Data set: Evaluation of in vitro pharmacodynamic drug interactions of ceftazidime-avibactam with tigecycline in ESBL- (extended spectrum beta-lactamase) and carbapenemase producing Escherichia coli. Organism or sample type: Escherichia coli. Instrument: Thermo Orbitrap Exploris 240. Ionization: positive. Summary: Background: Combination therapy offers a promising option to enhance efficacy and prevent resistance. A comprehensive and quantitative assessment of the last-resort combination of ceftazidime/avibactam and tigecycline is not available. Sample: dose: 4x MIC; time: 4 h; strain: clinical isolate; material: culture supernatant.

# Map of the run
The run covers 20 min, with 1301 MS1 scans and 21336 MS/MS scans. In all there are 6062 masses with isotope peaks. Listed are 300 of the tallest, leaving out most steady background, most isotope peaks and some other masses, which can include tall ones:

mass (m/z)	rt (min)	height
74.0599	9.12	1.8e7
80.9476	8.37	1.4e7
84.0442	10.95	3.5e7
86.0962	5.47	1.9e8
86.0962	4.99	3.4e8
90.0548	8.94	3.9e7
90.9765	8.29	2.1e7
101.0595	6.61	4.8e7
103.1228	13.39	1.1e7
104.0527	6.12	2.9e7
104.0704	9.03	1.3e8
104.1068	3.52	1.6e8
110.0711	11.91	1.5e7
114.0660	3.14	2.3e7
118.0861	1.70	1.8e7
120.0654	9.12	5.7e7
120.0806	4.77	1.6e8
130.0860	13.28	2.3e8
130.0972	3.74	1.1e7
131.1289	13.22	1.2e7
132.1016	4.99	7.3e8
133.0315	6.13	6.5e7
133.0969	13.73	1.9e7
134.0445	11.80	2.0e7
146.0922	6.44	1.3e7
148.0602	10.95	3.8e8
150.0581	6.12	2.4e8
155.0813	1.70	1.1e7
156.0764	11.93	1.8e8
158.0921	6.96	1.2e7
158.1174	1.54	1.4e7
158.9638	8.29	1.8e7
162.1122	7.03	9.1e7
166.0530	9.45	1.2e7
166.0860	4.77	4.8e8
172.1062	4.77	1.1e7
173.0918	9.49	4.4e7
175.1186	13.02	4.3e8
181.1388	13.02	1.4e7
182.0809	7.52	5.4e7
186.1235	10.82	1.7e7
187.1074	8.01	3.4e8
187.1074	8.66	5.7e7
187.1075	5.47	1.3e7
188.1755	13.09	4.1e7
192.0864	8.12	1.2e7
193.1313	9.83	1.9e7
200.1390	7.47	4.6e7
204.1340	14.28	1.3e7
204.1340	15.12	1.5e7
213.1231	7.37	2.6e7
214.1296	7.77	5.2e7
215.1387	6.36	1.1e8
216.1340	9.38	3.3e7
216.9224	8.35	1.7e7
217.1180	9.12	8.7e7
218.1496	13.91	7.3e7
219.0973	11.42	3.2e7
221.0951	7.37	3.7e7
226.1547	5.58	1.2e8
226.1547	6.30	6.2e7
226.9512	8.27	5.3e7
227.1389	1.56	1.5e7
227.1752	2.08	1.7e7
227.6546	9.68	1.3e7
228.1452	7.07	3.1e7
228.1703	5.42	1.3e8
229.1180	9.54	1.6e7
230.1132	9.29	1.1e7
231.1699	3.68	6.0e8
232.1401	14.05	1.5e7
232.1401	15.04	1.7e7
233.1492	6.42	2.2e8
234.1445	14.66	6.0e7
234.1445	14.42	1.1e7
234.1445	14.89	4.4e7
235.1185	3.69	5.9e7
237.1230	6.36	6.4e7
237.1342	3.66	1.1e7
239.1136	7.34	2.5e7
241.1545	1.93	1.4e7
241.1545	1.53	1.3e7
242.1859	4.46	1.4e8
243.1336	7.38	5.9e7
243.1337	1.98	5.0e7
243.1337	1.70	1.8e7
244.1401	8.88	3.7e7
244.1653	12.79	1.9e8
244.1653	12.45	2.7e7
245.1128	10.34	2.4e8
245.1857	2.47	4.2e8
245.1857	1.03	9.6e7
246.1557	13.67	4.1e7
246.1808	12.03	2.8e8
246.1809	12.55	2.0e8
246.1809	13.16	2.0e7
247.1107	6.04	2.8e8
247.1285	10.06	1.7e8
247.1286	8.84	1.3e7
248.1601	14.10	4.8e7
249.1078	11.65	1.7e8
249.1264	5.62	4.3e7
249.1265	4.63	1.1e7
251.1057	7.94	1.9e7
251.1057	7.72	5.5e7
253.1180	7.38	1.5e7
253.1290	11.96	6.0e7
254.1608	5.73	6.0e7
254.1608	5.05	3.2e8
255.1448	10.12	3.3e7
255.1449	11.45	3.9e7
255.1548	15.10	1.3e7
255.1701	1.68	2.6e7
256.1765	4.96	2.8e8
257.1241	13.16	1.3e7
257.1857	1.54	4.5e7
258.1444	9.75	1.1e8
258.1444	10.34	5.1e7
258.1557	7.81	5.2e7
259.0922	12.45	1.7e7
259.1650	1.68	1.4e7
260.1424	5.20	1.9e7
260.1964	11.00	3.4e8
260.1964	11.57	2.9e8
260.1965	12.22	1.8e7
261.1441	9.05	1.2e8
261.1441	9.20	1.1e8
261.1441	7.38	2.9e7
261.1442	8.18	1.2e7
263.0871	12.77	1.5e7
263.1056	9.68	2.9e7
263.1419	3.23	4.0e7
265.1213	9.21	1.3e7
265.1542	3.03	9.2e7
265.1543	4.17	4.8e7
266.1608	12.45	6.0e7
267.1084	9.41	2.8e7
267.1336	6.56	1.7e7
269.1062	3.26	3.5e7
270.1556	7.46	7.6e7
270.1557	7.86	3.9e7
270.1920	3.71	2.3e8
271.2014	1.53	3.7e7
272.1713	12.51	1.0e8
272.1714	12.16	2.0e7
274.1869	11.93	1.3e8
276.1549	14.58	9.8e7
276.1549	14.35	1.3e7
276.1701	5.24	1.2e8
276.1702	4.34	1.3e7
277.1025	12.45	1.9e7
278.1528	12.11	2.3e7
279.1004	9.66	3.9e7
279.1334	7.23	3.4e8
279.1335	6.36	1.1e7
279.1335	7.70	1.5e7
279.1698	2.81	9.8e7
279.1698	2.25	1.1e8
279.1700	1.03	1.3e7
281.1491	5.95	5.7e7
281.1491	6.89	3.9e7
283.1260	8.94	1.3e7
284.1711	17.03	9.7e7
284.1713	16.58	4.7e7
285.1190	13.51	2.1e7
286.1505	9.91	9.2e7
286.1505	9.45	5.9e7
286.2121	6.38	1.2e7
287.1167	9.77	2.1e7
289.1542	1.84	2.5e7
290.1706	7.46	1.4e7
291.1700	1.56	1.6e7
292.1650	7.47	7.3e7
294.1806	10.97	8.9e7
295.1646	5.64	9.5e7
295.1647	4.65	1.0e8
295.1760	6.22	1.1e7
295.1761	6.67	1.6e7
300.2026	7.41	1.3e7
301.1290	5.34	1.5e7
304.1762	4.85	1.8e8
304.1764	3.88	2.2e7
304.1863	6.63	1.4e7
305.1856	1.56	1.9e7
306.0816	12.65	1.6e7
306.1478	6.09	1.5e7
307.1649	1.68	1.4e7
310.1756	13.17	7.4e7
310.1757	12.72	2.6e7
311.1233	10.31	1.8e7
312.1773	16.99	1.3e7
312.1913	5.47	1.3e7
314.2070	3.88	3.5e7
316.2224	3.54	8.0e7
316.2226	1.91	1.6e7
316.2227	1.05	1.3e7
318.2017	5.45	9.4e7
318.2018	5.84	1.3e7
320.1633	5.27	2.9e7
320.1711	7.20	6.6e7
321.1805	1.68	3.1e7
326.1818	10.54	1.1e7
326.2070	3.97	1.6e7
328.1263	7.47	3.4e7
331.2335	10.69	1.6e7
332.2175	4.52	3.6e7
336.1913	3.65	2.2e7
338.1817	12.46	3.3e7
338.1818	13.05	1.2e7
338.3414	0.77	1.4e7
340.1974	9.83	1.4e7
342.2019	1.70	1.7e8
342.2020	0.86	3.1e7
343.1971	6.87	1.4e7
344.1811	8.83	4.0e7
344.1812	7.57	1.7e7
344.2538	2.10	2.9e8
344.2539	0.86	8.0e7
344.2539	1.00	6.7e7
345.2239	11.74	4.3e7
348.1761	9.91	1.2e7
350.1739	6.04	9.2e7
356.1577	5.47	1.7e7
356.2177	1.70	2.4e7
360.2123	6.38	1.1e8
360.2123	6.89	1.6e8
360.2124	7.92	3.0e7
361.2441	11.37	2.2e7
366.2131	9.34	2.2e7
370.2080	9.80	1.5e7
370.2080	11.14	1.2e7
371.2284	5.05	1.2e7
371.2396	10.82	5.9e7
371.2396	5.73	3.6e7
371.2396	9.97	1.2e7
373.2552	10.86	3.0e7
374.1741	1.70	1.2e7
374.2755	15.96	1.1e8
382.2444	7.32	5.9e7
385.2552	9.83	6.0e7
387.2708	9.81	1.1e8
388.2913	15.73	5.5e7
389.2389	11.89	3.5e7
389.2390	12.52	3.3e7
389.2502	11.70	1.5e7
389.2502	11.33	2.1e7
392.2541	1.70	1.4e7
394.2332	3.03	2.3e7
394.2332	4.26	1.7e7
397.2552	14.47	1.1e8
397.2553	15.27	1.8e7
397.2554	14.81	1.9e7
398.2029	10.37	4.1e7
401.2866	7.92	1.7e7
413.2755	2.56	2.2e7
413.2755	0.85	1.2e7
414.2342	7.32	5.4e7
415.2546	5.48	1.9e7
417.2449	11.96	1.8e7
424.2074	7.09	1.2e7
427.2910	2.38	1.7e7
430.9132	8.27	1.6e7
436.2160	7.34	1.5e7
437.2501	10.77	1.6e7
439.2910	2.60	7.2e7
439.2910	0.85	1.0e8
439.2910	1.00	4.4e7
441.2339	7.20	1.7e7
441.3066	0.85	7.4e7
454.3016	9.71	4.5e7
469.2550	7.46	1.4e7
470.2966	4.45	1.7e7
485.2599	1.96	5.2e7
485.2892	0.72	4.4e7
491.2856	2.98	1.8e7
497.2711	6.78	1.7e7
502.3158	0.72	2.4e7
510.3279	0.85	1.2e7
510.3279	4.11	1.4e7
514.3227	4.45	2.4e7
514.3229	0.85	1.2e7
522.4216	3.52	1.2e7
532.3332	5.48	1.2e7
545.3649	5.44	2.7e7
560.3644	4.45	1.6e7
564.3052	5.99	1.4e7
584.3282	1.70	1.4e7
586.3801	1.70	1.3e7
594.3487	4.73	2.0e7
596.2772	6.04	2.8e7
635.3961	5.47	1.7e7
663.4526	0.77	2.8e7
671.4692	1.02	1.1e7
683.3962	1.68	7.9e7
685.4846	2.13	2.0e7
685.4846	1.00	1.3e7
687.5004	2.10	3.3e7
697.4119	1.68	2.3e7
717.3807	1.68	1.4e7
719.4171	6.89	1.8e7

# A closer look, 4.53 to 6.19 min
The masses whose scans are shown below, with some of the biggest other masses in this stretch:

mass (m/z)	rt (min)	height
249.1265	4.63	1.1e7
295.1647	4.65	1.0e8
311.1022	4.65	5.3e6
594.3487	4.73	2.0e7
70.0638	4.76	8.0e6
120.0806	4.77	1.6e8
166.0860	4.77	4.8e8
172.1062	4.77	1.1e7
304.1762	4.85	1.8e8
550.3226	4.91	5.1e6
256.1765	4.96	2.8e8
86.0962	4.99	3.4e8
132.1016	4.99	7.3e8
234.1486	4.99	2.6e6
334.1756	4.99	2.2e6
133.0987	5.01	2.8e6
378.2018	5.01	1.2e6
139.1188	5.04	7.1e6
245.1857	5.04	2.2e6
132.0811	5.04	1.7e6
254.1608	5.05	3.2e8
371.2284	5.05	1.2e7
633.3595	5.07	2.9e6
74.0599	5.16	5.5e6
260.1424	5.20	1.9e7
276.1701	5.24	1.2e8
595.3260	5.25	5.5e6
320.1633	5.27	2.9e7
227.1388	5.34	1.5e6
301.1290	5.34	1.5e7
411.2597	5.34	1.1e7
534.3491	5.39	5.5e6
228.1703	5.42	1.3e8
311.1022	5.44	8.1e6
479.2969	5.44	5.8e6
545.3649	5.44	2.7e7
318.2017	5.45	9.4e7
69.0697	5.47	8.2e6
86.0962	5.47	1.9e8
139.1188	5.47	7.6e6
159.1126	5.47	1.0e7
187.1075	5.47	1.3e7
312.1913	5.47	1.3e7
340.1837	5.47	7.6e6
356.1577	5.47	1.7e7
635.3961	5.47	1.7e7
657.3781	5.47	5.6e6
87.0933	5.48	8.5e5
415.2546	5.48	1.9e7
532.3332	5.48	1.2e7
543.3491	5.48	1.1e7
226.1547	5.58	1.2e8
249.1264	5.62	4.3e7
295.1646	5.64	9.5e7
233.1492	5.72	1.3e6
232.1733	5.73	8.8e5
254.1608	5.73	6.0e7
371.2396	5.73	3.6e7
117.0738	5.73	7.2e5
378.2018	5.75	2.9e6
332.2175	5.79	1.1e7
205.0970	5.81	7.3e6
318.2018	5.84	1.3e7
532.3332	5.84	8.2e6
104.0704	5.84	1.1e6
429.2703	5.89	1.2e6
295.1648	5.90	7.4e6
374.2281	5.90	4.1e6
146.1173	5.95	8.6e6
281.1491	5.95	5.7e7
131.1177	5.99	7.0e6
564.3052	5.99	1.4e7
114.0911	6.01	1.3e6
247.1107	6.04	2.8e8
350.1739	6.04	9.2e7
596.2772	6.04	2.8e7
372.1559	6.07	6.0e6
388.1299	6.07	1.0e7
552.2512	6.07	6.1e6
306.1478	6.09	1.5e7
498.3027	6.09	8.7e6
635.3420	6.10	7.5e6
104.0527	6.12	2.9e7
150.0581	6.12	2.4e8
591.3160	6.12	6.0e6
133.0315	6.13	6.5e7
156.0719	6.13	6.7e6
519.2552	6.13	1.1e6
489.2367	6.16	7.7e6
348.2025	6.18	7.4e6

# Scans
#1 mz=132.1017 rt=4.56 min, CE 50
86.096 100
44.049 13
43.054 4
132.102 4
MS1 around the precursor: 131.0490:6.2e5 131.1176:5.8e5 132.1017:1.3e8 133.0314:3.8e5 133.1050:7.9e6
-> Losses from the precursor: CH2O2 to 86.096. Likely Leucine, CC(C)CC(N)C(=O)O or a close isomer (C6H13NO2, [M+H]+). Likely class: Carboxylic acids and derivatives.

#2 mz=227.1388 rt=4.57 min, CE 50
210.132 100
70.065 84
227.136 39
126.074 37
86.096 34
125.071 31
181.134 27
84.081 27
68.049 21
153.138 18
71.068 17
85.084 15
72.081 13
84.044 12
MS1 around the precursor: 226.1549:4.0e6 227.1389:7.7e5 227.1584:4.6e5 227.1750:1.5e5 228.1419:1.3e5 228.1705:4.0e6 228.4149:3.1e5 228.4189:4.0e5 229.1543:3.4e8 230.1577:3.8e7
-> Losses from the precursor: CH2O2 to 181.134, C2H2O3 to 153.138. Likely formula C11H18N2O3 ([M+H]+, ion C11H19N2O3+). Likely class: Carboxylic acids and derivatives.
Ranked candidates for C11H18N2O3 [M+H]+: cyclo(2-Hydroxy-Pro-Leu), CC(C)CC1NC(=O)C2(O)CCCN2C1=O: 0.12 | CCC(C)C1(O)NC(=O)C2CCCN2C1=O: 0.05 | CC(C)CC1NC(=O)C2C(O)CCN2C1=O: 0.05 | CCC(C)C1NC(=O)C2CCC(O)N2C1=O: 0.04 | not listed: 0.74

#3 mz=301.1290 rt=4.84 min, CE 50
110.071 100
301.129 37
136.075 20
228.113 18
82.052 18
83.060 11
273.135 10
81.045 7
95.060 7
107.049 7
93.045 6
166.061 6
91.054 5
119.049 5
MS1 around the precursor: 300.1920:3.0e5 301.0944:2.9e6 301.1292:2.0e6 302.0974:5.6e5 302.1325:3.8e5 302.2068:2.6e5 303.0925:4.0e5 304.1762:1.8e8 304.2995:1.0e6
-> Fragments: 136.075 C8H10NO+, 110.071 C5H8N3+. Likely formula C15H16N4O3 ([M+H]+, ion C15H17N4O3+). Likely class: Carboxylic acids and derivatives.
Ranked candidates: O=C1NC(Cc2cnc[nH]2)C(=O)NC1Cc1ccc(O)cc1 as [M+H]+ (in silico): 0.19 | YH dipeptide, NC(Cc1ccc(O)cc1)C(=O)NC(Cc1cnc[nH]1)C(=O)O as [M+H-H2O]+: 0.05 | not listed: 0.76

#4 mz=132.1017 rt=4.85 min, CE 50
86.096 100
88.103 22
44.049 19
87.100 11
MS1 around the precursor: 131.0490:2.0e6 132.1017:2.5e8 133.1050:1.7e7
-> Composition C6H14NO2+; not identified further. Likely class: Carboxylic acids and derivatives. May be an in-source fragment.

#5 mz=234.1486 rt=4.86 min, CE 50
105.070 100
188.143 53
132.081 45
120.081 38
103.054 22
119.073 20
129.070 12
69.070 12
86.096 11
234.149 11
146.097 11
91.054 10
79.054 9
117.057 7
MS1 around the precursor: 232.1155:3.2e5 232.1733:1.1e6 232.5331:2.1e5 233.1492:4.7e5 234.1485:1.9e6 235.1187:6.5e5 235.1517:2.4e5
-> Composition C14H20NO2+; not identified further.

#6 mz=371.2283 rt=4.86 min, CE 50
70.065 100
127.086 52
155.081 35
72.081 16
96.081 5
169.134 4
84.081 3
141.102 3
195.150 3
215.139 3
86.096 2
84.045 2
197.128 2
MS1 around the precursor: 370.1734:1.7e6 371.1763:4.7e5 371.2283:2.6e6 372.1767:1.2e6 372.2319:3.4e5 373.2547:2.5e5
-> Likely formula C17H30N4O5 ([M+H]+, ion C17H31N4O5+). Likely class: Polypeptides.
Ranked candidates for C17H30N4O5 [M+H]+: CC(C)C(NC(=O)C(NC(=O)C1CCCN1C(=O)CN)C(C)C)C(=O)O (in silico): 0.22 | not listed: 0.78

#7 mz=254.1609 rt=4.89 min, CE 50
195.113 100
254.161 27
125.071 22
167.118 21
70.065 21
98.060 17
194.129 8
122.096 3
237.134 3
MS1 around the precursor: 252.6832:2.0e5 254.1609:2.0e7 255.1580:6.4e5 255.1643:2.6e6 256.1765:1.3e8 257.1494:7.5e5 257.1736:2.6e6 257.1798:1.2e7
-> Assigned product ions: 195.113 C10H15N2O2+, 194.129 C10H16N3O+, 167.118 C9H15N2O+, 125.071 C6H9N2O+, 98.060 C5H8NO+, 70.065 C4H8N+. Tentatively Verpacamide A, NC(N)=NCCCC1NC(=O)C2CCCN2C1=O or a related isomer (C11H19N5O2, [M+H]+). Likely class: Carboxylic acids and derivatives.

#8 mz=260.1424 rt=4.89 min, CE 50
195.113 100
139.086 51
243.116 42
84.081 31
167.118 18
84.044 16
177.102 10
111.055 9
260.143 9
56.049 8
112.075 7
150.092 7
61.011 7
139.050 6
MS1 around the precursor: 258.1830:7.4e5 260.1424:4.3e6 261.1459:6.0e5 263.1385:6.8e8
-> Fragments: 243.116 C11H19N2O2S+, 195.113 C10H15N2O2+, 167.118 C9H15N2O+, 139.086 C7H11N2O+, 84.081 C5H10N+, 84.044 C4H6NO+. Composition C11H22N3O2S+; not identified further.

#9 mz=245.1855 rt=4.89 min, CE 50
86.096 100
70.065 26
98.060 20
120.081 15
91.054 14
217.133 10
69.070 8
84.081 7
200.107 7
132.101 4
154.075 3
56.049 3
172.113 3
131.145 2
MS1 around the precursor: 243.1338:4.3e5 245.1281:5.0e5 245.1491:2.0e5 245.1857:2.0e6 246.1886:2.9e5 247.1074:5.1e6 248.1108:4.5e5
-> Assigned product ions: 98.060 C5H8NO+, 86.096 C5H12N+, 70.065 C4H8N+. Likely formula C12H24N2O3 ([M+H]+, ion C12H25N2O3+). Likely class: Carboxylic acids and derivatives.
Ranked candidates for C12H24N2O3 [M+H]+: Isoleucylisoleucine, CCC(C)C(N)C(=O)NC(C(=O)O)C(C)CC: 0.08 | H-Leu-Ile-OH, CCC(C)C(NC(=O)C(N)CC(C)C)C(=O)O: 0.06 | Leucylleucine, CC(C)CC(N)C(=O)NC(CC(C)C)C(=O)O: 0.05 | H-Ile-Leu-OH, CCC(C)C(N)C(=O)NC(CC(C)C)C(=O)O: 0.04 | not listed: 0.77

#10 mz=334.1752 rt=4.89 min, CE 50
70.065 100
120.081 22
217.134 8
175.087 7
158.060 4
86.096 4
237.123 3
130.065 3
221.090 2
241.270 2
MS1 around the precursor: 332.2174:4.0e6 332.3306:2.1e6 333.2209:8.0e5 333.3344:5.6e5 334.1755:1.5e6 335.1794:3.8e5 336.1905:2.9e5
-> Tentatively Pro-Phe-Ala, CC(NC(=O)C(Cc1ccccc1)NC(=O)C1CCCN1)C(=O)O or a related isomer (C17H23N3O4, [M+H]+).

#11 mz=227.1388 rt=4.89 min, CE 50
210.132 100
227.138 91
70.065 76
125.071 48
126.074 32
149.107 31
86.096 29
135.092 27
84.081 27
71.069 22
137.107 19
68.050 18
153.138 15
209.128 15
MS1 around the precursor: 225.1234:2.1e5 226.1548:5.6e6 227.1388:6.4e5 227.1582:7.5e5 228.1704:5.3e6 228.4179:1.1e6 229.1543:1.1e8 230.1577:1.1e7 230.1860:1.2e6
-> Fragment formulas: 149.107 C9H13N2+, 125.071 C6H9N2O+, 70.065 C4H8N+. Likely formula C11H18N2O3 ([M+H]+, ion C11H19N2O3+). The spectrum may be mixed.

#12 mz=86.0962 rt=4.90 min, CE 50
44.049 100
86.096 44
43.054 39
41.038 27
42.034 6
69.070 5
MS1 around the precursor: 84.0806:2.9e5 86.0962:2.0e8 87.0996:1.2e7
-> This mass peaks at the same time as that of scan 1, whose fragments include this mass, so it may be a piece broken off in the ion source. Without that clue: Composition C5H12N+; not identified further.

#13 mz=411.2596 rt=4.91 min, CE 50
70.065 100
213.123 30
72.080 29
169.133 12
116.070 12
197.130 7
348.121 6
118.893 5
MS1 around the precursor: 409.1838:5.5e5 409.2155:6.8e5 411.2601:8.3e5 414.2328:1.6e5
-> Tentatively CC(C)C(N)C(=O)NC(C(=O)N1CCCC1C(=O)N1CCCC1C(=O)O)C(C)C or a related isomer (C20H34N4O5, [M+H]+). Likely class: Polypeptides.
Ranked candidates for C20H34N4O5 [M+H]+: CC(C)C(N)C(=O)NC(C(=O)N1CCCC1C(=O)N1CCCC1C(=O)O)C(C)C: 0.49 | not listed: 0.51

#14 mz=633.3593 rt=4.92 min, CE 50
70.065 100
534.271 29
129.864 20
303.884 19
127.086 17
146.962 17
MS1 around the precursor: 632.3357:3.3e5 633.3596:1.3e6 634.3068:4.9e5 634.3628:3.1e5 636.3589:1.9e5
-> Likely formula C31H48N6O8 ([M+H]+, ion C31H49N6O8+). A better scan would help confirm this.

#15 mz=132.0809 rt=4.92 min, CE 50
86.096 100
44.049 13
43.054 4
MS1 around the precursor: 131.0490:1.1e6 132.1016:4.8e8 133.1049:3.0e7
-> Tentative composition C9H10N+. May be an in-source fragment. Some main peaks are unassigned, so the spectrum may be mixed. The spectrum may be mixed.

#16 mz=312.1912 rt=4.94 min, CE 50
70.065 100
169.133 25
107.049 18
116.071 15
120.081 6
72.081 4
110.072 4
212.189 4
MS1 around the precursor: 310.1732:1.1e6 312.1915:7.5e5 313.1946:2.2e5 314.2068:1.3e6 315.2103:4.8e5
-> Assigned ions: 169.133 C9H17N2O+, 70.065 C4H8N+. Tentatively Pro-Val-Pro, CC(C)C(NC(=O)C1CCCN1)C(=O)N1CCCC1C(=O)O or a related isomer (C15H25N3O4, [M+H]+). Likely class: Carboxylic acids and derivatives.

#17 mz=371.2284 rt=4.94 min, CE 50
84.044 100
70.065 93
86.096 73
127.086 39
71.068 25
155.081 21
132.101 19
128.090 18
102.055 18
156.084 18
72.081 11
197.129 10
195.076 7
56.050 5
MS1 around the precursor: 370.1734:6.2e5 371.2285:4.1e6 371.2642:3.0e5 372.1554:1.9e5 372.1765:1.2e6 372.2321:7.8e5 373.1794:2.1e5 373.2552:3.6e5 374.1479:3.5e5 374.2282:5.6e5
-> Likely formula C17H30N4O5 ([M+H]+, ion C17H31N4O5+). Likely class: Polypeptides. A better scan would help confirm this.
Ranked candidates for C17H30N4O5 [M+H]+: CC(C)C(NC(=O)C(NC(=O)C1CCCN1C(=O)CN)C(C)C)C(=O)O (in silico): 0.20 | not listed: 0.80

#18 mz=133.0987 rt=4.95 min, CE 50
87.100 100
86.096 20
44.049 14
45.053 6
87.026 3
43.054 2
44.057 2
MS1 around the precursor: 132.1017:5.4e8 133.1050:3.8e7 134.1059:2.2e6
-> By mass alone: 86.096 C5H12N+, 44.049 C2H6N+. No confident formula. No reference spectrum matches. The spectrum may be mixed.

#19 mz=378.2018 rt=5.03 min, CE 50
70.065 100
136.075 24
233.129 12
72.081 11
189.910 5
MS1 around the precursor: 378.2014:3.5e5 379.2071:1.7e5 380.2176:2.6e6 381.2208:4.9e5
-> By mass alone: 136.075 C8H10NO+, 72.081 C4H10N+, 70.065 C4H8N+. No confident formula. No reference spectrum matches.

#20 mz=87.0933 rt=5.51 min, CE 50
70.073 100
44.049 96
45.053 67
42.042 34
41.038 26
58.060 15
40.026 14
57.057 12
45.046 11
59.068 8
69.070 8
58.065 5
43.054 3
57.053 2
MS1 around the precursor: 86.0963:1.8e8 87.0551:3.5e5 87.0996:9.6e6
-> The ion at 44.049 would be the monomer if this is a proton-bound dimer. By mass alone: 44.049 C2H6N+, 41.038 C3H5+. No confident formula. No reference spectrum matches. The spectrum may be mixed.

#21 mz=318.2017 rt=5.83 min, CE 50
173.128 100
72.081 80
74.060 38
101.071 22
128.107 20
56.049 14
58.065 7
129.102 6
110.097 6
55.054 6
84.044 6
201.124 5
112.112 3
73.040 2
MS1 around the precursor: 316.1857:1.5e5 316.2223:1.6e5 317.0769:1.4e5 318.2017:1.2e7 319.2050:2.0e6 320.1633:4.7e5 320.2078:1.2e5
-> Assigned ions: 173.128 C8H17N2O2+, 72.081 C4H10N+. Tentatively Thr-Val-Val, CC(C)C(NC(=O)C(NC(=O)C(N)C(C)O)C(C)C)C(=O)O or a related isomer (C14H27N3O5, [M+H]+). Likely class: Polypeptides.

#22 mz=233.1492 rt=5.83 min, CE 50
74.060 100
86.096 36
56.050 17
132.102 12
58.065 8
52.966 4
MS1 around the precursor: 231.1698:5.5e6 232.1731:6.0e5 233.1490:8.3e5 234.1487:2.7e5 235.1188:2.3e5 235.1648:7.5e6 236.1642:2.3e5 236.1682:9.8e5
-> Likely formula C10H20N2O4 ([M+H]+, ion C10H21N2O4+). Likely class: Carboxylic acids and derivatives.

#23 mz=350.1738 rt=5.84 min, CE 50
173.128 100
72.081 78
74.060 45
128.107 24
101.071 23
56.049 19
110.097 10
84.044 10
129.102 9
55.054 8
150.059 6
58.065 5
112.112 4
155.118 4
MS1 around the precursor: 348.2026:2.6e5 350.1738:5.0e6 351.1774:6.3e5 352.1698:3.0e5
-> Tentatively Thr-Val-Met, CSCCC(NC(=O)C(NC(=O)C(N)C(C)O)C(C)C)C(=O)O or a related isomer (C14H27N3O5S, [M+H]+). Likely class: Carboxylic acids and derivatives.

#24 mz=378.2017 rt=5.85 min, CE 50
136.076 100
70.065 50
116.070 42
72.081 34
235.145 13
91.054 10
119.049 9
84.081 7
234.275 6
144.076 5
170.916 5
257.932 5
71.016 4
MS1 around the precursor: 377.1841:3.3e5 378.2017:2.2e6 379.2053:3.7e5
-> Tentatively Val-Tyr-Pro, CC(C)C(N)C(=O)NC(Cc1ccc(O)cc1)C(=O)N1CCCC1C(=O)O or a related isomer (C19H27N3O5, [M+H]+). Likely class: Carboxylic acids and derivatives.

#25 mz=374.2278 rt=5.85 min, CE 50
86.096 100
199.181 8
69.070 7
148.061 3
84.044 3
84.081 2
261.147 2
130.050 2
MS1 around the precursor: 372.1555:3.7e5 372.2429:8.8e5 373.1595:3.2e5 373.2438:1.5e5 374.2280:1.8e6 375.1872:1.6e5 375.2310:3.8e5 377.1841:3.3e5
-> Tentatively Ile-Ile-Glu, CCC(C)C(N)C(=O)NC(C(=O)NC(CCC(=O)O)C(=O)O)C(C)CC or a related isomer (C17H31N3O6, [M+H]+).
Ranked candidates for C17H31N3O6 [M+H]+: Ile-Ile-Glu, CCC(C)C(N)C(=O)NC(C(=O)NC(CCC(=O)O)C(=O)O)C(C)CC: 0.16 | Leu-Leu-Glu, CC(C)CC(N)C(=O)NC(CC(C)C)C(=O)NC(CCC(=O)O)C(=O)O: 0.10 | Ile-Leu-Glu, CCC(C)C(N)C(=O)NC(CC(C)C)C(=O)NC(CCC(=O)O)C(=O)O: 0.07 | Leu-Ile-Glu, CCC(C)C(NC(=O)C(N)CC(C)C)C(=O)NC(CCC(=O)O)C(=O)O: 0.05 | not listed: 0.62

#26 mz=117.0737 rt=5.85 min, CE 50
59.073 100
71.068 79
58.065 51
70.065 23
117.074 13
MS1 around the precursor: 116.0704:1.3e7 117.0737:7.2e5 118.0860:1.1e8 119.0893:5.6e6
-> Losses from the precursor: CH2O2 to 71.068. Likely Proline, O=C(O)C1CCCN1 (C5H9NO2, [M+H]+). Likely class: Carboxylic acids and derivatives. The selected precursor is its M+1 isotope peak.

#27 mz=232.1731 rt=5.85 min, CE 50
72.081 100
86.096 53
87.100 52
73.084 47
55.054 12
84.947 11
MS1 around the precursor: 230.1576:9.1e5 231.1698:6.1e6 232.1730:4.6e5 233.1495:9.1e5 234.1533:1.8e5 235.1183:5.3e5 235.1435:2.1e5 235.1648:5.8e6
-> Tentatively ValylIsoleucine, CCC(C)C(NC(=O)C(N)C(C)C)C(=O)O or a related isomer (C11H22N2O3, [M+H]+). Likely class: Carboxylic acids and derivatives. The selected precursor is its M+1 isotope peak.

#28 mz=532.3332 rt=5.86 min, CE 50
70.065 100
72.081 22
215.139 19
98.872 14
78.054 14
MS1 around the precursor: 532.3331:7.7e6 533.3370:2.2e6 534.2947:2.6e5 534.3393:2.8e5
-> By mass alone: 78.054 C2H8NO2+, 72.081 C4H10N+, 70.065 C4H8N+. No confident formula. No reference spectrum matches.

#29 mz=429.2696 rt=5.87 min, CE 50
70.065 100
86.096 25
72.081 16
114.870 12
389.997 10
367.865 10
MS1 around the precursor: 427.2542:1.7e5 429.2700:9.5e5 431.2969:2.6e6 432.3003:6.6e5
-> Tentative composition C20H37N4O6+.

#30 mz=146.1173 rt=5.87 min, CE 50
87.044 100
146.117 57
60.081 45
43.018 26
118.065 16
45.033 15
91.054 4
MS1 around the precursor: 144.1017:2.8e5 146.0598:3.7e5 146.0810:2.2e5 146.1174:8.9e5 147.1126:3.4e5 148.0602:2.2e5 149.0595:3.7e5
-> Losses from the precursor: C3H9N to 87.044. Assigned product ions: 87.044 C4H7O2+, 60.081 C3H10N+, 43.018 C2H3O+. Tentatively Deoxycarnitine, C[N+](C)(C)CCCC(=O)O (C7H16NO2, [M]+).
Ranked candidates for C7H16NO2 [M]+: Deoxycarnitine, C[N+](C)(C)CCCC(=O)O: 0.62 | Acetylcholine, CC(=O)OCC[N+](C)(C)C: 0.10 | not listed: 0.28

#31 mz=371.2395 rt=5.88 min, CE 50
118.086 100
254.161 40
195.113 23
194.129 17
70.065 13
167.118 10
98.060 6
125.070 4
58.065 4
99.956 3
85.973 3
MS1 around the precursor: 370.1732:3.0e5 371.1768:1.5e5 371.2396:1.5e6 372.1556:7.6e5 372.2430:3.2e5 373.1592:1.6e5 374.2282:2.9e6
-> By mass alone: 167.118 C9H15N2O+, 118.086 C5H12NO2+, 98.060 C5H8NO+, 70.065 C4H8N+. Candidate ion formulas, none certain: C16H31N6O4+ 0.57. If right, neutral C16H30N6O4, [M+H]+. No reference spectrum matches.

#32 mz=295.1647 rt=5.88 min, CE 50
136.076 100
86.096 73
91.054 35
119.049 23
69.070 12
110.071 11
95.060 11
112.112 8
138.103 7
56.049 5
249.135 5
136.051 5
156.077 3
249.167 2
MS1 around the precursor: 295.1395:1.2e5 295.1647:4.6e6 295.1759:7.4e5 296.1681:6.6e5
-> Tentatively H-Tyr-Ile-OH, CCC(C)C(NC(=O)C(N)Cc1ccc(O)cc1)C(=O)O or a related isomer (C15H22N2O4, [M+H]+). Likely class: Carboxylic acids and derivatives.
Ranked candidates for C15H22N2O4 [M+H]+: H-Tyr-Ile-OH, CCC(C)C(NC(=O)C(N)Cc1ccc(O)cc1)C(=O)O: 0.25 | H-Tyr-Leu-OH, CC(C)CC(NC(=O)C(N)Cc1ccc(O)cc1)C(=O)O: 0.07 | not listed: 0.68

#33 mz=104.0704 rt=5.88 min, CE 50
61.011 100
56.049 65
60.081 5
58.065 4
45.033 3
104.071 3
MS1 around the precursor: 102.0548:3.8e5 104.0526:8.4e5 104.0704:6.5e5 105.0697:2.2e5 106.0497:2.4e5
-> Likely formula C4H9NO2 ([M+H]+, ion C4H10NO2+). Some main peaks are unassigned, so the spectrum may be mixed. The spectrum may be mixed.

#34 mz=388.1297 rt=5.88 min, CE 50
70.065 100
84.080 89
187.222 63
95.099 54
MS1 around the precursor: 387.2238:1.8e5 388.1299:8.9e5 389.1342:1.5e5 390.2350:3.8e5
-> Comes out with scan 23, and the two masses fit one molecule, C14H27N3O5S, as [M+H]+ there and [M+K]+ here. Tentatively Thr-Val-Met, CSCCC(NC(=O)C(NC(=O)C(N)C(C)O)C(C)C)C(=O)O or a related isomer (C14H27N3O5S, [M+K]+). Likely class: Carboxylic acids and derivatives. This ion alone may not settle the call.

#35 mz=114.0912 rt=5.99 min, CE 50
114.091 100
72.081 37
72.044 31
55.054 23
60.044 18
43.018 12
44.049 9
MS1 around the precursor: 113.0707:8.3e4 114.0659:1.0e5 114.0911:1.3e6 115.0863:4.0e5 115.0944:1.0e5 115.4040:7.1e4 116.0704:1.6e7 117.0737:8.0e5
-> Composition C6H12NO+; not identified further.

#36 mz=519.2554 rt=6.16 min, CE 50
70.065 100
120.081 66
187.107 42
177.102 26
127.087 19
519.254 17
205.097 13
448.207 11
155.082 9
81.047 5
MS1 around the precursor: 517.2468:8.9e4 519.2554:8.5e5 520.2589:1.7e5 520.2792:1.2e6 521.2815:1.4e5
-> Assigned product ions: 187.107 C8H15N2O3+, 120.081 C8H10N+, 70.065 C4H8N+. Likely formula C24H34N6O7 ([M+H]+, ion C24H35N6O7+). Likely class: Polypeptides.

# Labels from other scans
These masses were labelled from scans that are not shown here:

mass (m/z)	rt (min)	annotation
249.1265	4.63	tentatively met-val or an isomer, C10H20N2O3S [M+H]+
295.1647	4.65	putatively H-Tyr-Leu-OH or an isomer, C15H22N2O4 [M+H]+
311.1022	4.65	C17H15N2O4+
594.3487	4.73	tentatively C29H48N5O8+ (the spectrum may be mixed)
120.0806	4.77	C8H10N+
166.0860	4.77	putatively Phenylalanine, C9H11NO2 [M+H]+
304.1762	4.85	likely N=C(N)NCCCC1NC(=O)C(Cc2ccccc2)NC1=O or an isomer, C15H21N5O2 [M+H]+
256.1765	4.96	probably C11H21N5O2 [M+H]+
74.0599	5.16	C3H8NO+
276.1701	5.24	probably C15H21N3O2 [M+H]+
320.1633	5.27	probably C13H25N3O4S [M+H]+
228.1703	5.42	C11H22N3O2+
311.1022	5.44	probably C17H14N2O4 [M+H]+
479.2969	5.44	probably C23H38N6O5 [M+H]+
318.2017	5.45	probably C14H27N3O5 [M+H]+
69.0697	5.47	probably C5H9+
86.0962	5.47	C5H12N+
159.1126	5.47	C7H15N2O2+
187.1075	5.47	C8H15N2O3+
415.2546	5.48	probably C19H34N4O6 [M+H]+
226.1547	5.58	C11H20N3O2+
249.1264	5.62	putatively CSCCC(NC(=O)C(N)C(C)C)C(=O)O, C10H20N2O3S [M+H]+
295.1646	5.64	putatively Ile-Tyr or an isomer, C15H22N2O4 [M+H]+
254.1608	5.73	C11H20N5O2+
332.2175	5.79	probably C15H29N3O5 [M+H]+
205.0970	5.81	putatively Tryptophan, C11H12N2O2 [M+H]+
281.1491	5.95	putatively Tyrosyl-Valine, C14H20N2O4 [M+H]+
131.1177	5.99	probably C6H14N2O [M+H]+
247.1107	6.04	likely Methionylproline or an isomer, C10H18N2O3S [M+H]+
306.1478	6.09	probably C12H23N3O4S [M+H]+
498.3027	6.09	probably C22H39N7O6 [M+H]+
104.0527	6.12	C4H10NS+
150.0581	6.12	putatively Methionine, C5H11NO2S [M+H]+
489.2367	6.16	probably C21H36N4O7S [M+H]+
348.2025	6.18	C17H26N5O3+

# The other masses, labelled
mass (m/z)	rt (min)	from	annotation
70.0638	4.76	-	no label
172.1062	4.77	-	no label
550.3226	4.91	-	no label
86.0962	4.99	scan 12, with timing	C5H12N+, probably an in-source fragment of the molecule that gives 132.1016 (likely Leucine or an isomer)
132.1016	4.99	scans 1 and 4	likely Leucine or an isomer, C6H13NO2 [M+H]+
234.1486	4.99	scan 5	C14H20NO2+
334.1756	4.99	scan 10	tentatively Pro-Phe-Ala or an isomer, C17H23N3O4 [M+H]+
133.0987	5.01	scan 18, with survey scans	probably an isotope peak of 132.1016
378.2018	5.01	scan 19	no label
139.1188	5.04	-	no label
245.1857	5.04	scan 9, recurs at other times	probably C12H24N2O3 [M+H]+ (perhaps background, or a peak's tail)
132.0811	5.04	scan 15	tentatively C9H10N+ (the spectrum may be mixed)
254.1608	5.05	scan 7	tentatively Verpacamide A or an isomer, C11H19N5O2 [M+H]+
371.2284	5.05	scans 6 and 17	probably C17H30N4O5 [M+H]+
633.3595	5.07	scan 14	probably C31H48N6O8 [M+H]+
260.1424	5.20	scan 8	C11H22N3O2S+
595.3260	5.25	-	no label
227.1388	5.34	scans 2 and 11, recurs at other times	probably C11H18N2O3 [M+H]+ (perhaps background, or a peak's tail)
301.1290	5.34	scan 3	probably C15H16N4O3 [M+H]+
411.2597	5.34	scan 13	tentatively CC(C)C(N)C(=O)NC(C(=O)N1CCCC1C(=O)N1CCCC1C(=O)O)C(C)C or an isomer, C20H34N4O5 [M+H]+
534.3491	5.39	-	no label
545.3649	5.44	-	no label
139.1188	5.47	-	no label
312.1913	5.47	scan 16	tentatively Pro-Val-Pro or an isomer, C15H25N3O4 [M+H]+
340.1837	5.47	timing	probably [M+Na]+ of the molecule that gives 318.2017 (C14H27N3O5)
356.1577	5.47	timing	probably [M+K]+ of the molecule that gives 318.2017 (C14H27N3O5)
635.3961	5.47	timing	probably [2M+H]+ of the molecule that gives 318.2017 (C14H27N3O5)
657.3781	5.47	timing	probably [2M+Na]+ of the molecule that gives 318.2017 (C14H27N3O5)
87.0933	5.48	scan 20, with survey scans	probably an isotope peak of 86.0962
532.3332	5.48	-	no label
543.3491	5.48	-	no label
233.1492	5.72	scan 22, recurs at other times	probably C10H20N2O4 [M+H]+ (perhaps background, or a peak's tail)
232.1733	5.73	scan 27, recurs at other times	perhaps an isotope peak of C11H23N2O3+ (perhaps background, or a peak's tail)
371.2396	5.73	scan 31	no label
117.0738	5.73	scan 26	perhaps an isotope peak of C5H10NO2+
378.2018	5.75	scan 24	tentatively Val-Tyr-Pro or an isomer, C19H27N3O5 [M+H]+
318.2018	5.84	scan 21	tentatively Thr-Val-Val or an isomer, C14H27N3O5 [M+H]+
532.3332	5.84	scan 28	no label
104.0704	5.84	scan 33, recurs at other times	probably C4H9NO2 [M+H]+ (the spectrum may be mixed) (perhaps background, or a peak's tail)
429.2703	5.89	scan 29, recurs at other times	tentatively C20H37N4O6+ (perhaps background, or a peak's tail)
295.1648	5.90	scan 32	tentatively H-Tyr-Ile-OH or an isomer, C15H22N2O4 [M+H]+
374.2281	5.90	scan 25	tentatively Ile-Ile-Glu or an isomer, C17H31N3O6 [M+H]+
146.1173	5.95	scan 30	tentatively Deoxycarnitine, C7H16NO2 [M]+
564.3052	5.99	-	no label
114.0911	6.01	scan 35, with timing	probably [M+H-NH3]+ of the molecule that gives 131.1177 (C6H14N2O)
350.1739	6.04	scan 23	tentatively Thr-Val-Met or an isomer, C14H27N3O5S [M+H]+
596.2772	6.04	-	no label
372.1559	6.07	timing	probably [M+Na]+ of the molecule that gives 350.1739 (tentatively Thr-Val-Met or an isomer)
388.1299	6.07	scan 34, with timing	probably [M+K]+ of the molecule that gives 350.1739 (tentatively Thr-Val-Met or an isomer)
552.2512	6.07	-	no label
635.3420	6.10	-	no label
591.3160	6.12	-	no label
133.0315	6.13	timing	probably [M+H-NH3]+ of the molecule that gives 150.0581 (putatively Methionine)
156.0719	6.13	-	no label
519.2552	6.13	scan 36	probably C24H34N6O7 [M+H]+

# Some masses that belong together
- At 4.99 min, 2 masses probably come from one molecule, likely Leucine or an isomer (C6H13NO2): 132.1016 [M+H]+ and 86.0962 fragment.
- At 5.45 min, 5 masses probably come from one molecule, C14H27N3O5: 318.2017 [M+H]+, 340.1837 [M+Na]+, 356.1577 [M+K]+, 635.3961 [2M+H]+ and 657.3781 [2M+Na]+.
- At 5.99 min, 2 masses probably come from one molecule, C6H14N2O: 131.1177 [M+H]+ and 114.0911 [M+H-NH3]+.
- At 6.04 min, 3 masses probably come from one molecule, tentatively Thr-Val-Met or an isomer (C14H27N3O5S): 350.1739 [M+H]+, 372.1559 [M+Na]+ and 388.1299 [M+K]+.
- At 6.12 min, 2 masses probably come from one molecule, putatively Methionine (C5H11NO2S): 150.0581 [M+H]+ and 133.0315 [M+H-NH3]+.